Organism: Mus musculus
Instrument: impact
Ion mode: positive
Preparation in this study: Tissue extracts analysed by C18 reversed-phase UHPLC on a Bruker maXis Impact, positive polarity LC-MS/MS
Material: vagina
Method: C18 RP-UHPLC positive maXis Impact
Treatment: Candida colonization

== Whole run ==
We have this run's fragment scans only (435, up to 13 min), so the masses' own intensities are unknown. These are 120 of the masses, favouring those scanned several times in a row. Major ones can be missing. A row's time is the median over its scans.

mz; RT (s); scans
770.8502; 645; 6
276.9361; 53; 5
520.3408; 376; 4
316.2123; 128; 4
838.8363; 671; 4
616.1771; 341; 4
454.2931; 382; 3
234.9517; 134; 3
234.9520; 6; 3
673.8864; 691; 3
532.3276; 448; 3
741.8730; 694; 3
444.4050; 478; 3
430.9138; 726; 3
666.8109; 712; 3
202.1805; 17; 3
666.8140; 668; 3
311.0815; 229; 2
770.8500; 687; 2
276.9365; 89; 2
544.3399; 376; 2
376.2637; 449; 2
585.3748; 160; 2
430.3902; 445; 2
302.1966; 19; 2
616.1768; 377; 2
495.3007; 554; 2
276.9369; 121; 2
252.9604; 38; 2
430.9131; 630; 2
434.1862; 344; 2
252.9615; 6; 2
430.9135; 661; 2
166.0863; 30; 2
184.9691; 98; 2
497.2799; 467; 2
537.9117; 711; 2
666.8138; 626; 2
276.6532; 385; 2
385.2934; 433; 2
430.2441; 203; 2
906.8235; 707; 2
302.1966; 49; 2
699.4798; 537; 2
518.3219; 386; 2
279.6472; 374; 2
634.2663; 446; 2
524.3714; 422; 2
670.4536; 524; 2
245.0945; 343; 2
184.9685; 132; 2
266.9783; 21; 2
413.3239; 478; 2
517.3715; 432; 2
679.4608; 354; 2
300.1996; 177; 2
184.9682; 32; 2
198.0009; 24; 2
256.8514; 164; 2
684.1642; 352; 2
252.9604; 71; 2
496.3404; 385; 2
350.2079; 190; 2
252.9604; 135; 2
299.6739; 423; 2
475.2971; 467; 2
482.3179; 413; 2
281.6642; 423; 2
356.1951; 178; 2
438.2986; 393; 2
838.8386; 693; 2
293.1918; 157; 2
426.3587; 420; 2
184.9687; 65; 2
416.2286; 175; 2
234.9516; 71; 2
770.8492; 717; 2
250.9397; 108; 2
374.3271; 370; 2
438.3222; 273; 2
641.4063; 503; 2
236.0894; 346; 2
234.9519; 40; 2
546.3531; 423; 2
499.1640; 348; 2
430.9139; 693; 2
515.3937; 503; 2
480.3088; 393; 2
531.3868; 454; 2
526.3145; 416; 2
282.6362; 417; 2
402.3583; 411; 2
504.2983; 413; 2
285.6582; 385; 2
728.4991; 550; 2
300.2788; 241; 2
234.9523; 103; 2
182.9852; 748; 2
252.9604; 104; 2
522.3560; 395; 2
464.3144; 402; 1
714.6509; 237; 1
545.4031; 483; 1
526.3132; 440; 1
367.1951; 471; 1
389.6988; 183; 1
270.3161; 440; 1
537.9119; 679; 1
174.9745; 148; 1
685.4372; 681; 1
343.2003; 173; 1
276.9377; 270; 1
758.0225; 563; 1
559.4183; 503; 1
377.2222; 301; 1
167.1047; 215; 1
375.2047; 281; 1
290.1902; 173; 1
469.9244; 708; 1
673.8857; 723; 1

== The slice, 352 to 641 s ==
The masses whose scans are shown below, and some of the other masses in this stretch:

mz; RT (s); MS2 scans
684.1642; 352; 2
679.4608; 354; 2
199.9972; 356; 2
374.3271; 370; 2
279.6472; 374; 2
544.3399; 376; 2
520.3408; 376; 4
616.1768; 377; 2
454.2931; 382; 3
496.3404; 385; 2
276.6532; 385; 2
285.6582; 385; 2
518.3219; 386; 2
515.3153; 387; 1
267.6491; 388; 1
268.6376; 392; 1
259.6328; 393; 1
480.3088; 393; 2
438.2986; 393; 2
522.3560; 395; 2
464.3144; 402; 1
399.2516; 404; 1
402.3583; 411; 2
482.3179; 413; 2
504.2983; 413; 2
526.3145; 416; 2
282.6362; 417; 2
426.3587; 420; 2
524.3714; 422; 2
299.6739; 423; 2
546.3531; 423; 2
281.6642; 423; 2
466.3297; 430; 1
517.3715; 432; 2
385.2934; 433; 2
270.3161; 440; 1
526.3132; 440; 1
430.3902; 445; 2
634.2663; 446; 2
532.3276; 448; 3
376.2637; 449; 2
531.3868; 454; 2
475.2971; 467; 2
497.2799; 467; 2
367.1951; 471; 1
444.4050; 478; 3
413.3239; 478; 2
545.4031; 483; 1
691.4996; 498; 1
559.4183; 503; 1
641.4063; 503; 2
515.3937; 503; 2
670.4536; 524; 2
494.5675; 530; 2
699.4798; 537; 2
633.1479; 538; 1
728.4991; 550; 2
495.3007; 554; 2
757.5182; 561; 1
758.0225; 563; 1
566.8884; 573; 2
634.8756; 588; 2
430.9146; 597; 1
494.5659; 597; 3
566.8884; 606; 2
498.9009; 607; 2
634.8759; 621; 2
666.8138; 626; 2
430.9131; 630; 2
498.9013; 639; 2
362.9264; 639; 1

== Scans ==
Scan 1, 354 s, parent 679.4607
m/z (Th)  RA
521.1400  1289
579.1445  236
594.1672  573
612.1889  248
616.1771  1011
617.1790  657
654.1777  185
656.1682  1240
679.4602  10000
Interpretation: Ion formula C33H68NaO12+; adduct and structure open. This ion alone may not settle the call.

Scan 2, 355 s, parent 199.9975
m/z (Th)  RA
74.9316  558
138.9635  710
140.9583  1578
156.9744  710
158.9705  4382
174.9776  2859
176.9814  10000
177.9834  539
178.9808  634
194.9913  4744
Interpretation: Reads as inorganic or metal-containing ion. (p = 0.80)

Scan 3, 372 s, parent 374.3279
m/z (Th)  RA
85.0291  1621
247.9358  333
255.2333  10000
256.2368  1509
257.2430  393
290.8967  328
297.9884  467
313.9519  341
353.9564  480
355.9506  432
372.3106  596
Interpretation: [M]+ of C21H44NO4; a weak lead is bis(2-hydroxyethyl)-methyl-(2-tetradecanoyloxyethyl)azanium, CCCCCCCCCCCCCC(=O)OCC[N+](C)(CCO)CCO or something close to it. A better scan would help confirm this. (p = 0.53)

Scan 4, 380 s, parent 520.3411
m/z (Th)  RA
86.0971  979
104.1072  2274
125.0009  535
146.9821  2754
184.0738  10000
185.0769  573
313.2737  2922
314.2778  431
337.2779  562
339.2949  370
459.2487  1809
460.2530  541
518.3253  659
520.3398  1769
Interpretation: A weak lead: LPC 18:2, C26H50NO7P, [M+H]+. (p = 0.54)

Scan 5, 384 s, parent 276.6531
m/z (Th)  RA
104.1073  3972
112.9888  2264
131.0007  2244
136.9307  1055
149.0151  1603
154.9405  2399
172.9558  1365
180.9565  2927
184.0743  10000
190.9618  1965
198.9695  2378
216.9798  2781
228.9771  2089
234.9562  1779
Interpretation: Reads as inorganic or metal-containing ion. A better scan would help confirm this. (p = 0.63)

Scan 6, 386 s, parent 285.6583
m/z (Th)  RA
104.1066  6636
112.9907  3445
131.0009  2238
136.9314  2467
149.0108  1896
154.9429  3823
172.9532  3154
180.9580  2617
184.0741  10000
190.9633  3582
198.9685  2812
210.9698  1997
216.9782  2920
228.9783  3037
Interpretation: Reads as inorganic or metal-containing ion. A better scan would help confirm this. (p = 0.78)

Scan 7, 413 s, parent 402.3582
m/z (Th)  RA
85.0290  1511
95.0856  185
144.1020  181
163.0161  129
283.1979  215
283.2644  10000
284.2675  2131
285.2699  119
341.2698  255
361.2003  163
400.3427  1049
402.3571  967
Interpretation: Assigned product ions: 283.2644 C18H35O2+, 85.0290 C4H5O2+. [M]+ of C23H48NO4; a weak lead is 2-hexadecanoyloxyethyl-bis(2-hydroxyethyl)-methylazanium, CCCCCCCCCCCCCCCC(=O)OCC[N+](C)(CCO)CCO or something close to it. (p = 0.68)

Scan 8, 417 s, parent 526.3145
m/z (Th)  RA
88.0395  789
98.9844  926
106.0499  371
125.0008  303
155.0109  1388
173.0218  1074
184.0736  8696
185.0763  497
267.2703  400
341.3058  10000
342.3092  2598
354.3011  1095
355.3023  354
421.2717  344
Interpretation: A weak lead: LPS 18:0, C24H48NO9P, [M+H]+. (p = 0.57)

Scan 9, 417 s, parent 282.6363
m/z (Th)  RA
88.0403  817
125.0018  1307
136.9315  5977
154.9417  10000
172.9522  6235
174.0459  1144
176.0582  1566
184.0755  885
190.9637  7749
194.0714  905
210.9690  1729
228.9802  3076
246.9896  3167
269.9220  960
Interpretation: Reads as inorganic or metal-containing ion. (p = 0.80)

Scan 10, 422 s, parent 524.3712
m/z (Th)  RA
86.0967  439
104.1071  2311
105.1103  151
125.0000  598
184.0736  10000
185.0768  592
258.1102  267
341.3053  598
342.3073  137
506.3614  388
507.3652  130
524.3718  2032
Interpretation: [M+H]+ of LPC 18:0, C26H54NO7P (rule-based lipid annotation).

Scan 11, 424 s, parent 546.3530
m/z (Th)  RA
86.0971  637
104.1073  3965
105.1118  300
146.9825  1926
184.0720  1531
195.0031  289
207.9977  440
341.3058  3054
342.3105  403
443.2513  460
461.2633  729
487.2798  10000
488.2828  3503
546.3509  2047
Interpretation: Appears at about the same time as scan 10, and together they fit one molecule, C26H54NO7P, as [M+H]+ there and [M+Na]+ here. Neutral losses: C3H9N to 487.2798. Assigned ions: 487.2798 C23H45NaO7P+, 104.1073 C5H14NO+. A weak lead: LPC 18:0, C26H54NO7P, [M+Na]+. (p = 0.54)

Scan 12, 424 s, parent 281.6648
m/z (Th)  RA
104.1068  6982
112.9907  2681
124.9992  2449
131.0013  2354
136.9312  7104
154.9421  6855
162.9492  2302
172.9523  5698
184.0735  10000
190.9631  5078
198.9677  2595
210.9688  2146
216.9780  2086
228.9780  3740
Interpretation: Reads as inorganic or metal-containing ion. A better scan would help confirm this. (p = 0.55)

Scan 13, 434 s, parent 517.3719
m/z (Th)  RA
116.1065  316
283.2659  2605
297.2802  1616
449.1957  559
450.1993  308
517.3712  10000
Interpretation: Best ion formula, uncertain: C26H54NaO8+. This ion alone may not settle the call.

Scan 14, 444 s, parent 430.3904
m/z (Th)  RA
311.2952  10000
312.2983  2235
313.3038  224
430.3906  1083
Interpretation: [M]+ of C25H52NO4; a weak lead is bis(2-hydroxyethyl)-methyl-(2-octadecanoyloxyethyl)azanium, CCCCCCCCCCCCCCCCCC(=O)OCC[N+](C)(CCO)CCO or something close to it. (p = 0.62)

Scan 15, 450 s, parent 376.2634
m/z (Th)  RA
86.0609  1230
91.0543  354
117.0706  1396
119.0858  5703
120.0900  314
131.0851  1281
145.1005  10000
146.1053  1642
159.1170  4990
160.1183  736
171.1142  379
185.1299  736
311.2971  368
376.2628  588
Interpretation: Ion C26H34NO+, likely [M+H]+ of C26H33NO; structure open. A better scan would help confirm this. (p = 0.82)

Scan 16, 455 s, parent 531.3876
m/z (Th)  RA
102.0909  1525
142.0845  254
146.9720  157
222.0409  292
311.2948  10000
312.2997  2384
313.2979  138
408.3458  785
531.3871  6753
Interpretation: Ion C27H56NaO8+, likely [M+Na]+ of C27H56O8; structure open. (p = 0.71) Likely class: Organooxygen compounds. This ion alone may not settle the call.

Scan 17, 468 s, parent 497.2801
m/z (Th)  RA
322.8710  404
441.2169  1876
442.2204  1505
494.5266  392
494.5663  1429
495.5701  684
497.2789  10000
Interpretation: Neutral losses: C4H8 to 441.2169. Best ion formula, uncertain: C24H41N4O5S+. A better scan would help confirm this.

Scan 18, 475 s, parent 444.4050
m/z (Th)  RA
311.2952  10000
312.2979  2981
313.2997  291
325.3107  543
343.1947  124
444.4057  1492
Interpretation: Best ion formula, uncertain: C26H54NO4+. (p = 0.68).
Structure candidates for C26H54NO4 [M]+, most likely first: CCCCCCCCCCCCCCCCCC(=O)OCC[N+](C)(C)CCOCCO (in silico): 0.11; something else: 0.89

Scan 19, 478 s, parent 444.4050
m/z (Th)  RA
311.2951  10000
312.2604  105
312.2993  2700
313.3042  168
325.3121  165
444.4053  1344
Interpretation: Best ion formula, uncertain: C26H54NO4+. (p = 0.68).
Structure candidates for C26H54NO4 [M]+, most likely first: CCCCCCCCCCCCCCCCCC(=O)OCC[N+](C)(C)CCOCCO (in silico): 0.11; something else: 0.89

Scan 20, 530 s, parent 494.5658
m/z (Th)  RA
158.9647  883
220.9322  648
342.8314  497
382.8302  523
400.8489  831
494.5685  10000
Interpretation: Best ion formula, uncertain: C34H72N+. A better scan would help confirm this.

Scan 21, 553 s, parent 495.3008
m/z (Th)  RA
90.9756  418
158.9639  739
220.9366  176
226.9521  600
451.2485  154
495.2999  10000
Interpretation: Ion formula C29H45NaO3P+; adduct and structure open. This ion alone may not settle the call.

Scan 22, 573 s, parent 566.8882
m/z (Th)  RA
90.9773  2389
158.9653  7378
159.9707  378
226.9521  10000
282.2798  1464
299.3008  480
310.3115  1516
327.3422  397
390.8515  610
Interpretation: Reads as salt cluster ion. (p = 0.82)

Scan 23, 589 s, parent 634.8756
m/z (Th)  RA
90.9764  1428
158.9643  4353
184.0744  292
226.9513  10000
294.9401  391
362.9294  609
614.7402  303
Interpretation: Reads as salt cluster ion. (p = 0.80)

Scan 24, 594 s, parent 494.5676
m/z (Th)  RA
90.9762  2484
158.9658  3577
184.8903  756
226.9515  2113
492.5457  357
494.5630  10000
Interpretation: Reads as inorganic or metal-containing ion. A better scan would help confirm this. (p = 0.77)

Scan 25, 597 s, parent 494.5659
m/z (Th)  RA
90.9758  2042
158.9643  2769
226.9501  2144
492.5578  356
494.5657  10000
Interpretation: Ion formula C34H72N+; adduct and structure open. A better scan would help confirm this.

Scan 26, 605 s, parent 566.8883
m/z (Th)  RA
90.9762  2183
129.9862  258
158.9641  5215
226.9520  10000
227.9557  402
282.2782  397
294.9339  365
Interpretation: Reads as salt cluster ion. (p = 0.80)

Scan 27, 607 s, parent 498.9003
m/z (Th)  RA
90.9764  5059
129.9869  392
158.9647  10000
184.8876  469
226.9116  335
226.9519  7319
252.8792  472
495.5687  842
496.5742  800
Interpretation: Reads as salt cluster ion. (p = 0.96)

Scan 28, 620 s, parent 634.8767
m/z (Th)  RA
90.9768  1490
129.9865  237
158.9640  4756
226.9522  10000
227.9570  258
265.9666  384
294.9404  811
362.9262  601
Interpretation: Reads as salt cluster ion. (p = 0.80)

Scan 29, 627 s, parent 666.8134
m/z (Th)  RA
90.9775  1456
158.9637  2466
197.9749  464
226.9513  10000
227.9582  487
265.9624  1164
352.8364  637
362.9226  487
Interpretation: Reads as inorganic or metal-containing ion. (p = 0.80)

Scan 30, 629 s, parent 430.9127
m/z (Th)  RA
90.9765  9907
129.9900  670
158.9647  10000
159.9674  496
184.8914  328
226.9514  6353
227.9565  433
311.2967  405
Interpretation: Reads as salt cluster ion. (p = 0.80)

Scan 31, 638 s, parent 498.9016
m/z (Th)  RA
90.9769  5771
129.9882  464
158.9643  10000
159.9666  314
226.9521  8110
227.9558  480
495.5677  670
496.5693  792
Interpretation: Reads as salt cluster ion. (p = 0.96)

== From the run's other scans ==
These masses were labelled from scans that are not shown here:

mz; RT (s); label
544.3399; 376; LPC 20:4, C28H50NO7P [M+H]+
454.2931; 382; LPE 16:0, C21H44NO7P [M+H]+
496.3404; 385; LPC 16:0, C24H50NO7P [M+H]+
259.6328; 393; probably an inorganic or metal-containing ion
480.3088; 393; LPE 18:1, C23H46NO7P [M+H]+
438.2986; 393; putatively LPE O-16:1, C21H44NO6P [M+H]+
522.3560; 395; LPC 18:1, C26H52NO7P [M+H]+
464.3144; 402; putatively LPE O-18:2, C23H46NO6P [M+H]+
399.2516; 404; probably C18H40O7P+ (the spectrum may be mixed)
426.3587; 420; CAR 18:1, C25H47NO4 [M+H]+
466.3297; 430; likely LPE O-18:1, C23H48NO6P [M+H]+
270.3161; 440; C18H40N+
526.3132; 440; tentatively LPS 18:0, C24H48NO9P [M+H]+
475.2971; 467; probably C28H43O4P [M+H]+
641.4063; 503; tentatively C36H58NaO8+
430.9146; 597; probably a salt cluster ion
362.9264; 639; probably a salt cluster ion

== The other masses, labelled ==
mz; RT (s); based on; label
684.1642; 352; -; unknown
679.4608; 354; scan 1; probably C33H68NaO12+
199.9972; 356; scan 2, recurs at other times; probably an inorganic or metal-containing ion (perhaps background, or a peak's tail)
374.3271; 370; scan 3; tentatively bis(2-hydroxyethyl)-methyl-(2-tetradecanoyloxyethyl)azanium or an isomer, C21H44NO4 [M]+, usually a lab contaminant
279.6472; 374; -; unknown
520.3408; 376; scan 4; tentatively LPC 18:2, C26H50NO7P [M+H]+
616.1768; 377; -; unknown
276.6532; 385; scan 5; probably an inorganic or metal-containing ion
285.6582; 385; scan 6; probably an inorganic or metal-containing ion
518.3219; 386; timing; probably [M+Na]+ of the molecule that gives 496.3404 (LPC 16:0)
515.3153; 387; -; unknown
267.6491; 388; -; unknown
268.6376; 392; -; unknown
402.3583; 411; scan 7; tentatively 2-hexadecanoyloxyethyl-bis(2-hydroxyethyl)-methylazanium or an isomer, C23H48NO4 [M]+, usually a lab contaminant
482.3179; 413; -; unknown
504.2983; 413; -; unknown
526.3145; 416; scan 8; tentatively LPS 18:0, C24H48NO9P [M+H]+
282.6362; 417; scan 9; probably an inorganic or metal-containing ion
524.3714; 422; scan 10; LPC 18:0, C26H54NO7P [M+H]+
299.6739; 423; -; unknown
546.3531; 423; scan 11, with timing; probably [M+Na]+ of the molecule that gives 524.3714 (LPC 18:0)
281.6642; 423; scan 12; probably an inorganic or metal-containing ion
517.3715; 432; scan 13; tentatively C26H54NaO8+
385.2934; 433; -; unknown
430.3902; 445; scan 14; tentatively bis(2-hydroxyethyl)-methyl-(2-octadecanoyloxyethyl)azanium or an isomer, C25H52NO4 [M]+, usually a lab contaminant
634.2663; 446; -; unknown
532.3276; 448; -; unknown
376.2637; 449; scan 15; probably C26H33NO [M+H]+
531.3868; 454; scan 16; probably C27H56O8 [M+Na]+
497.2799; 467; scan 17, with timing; tentatively C24H41N4O5S+, though it may just be [M+Na]+ of the molecule that gives 475.2971 (C28H43O4P)
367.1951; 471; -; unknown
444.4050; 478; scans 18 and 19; tentatively C26H54NO4+
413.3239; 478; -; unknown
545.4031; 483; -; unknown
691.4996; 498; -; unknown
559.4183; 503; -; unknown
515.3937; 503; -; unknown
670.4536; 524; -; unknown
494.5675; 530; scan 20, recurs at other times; tentatively C34H72N+ (perhaps background, or a peak's tail)
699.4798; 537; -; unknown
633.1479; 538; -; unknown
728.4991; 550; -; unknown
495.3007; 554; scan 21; probably C29H45NaO3P+
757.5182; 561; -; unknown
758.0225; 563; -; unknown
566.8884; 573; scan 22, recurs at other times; probably a salt cluster ion (perhaps background, or a peak's tail)
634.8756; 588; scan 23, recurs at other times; probably a salt cluster ion (perhaps background, or a peak's tail)
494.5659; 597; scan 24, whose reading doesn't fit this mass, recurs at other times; unknown (perhaps background, or a peak's tail)
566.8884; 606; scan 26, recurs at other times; probably a salt cluster ion (perhaps background, or a peak's tail)
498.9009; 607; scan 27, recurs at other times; probably a salt cluster ion (perhaps background, or a peak's tail)
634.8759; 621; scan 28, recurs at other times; probably a salt cluster ion (perhaps background, or a peak's tail)
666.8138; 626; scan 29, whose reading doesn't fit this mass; unknown
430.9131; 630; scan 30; probably a salt cluster ion
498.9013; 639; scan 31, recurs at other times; probably a salt cluster ion (perhaps background, or a peak's tail)

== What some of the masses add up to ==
- At 385 s, 2 masses probably come from one molecule, LPC 16:0 (C24H50NO7P): 496.3404 [M+H]+ and 518.3219 [M+Na]+.
- At 422 s, 2 masses probably come from one molecule, LPC 18:0 (C26H54NO7P): 524.3714 [M+H]+ and 546.3531 [M+Na]+.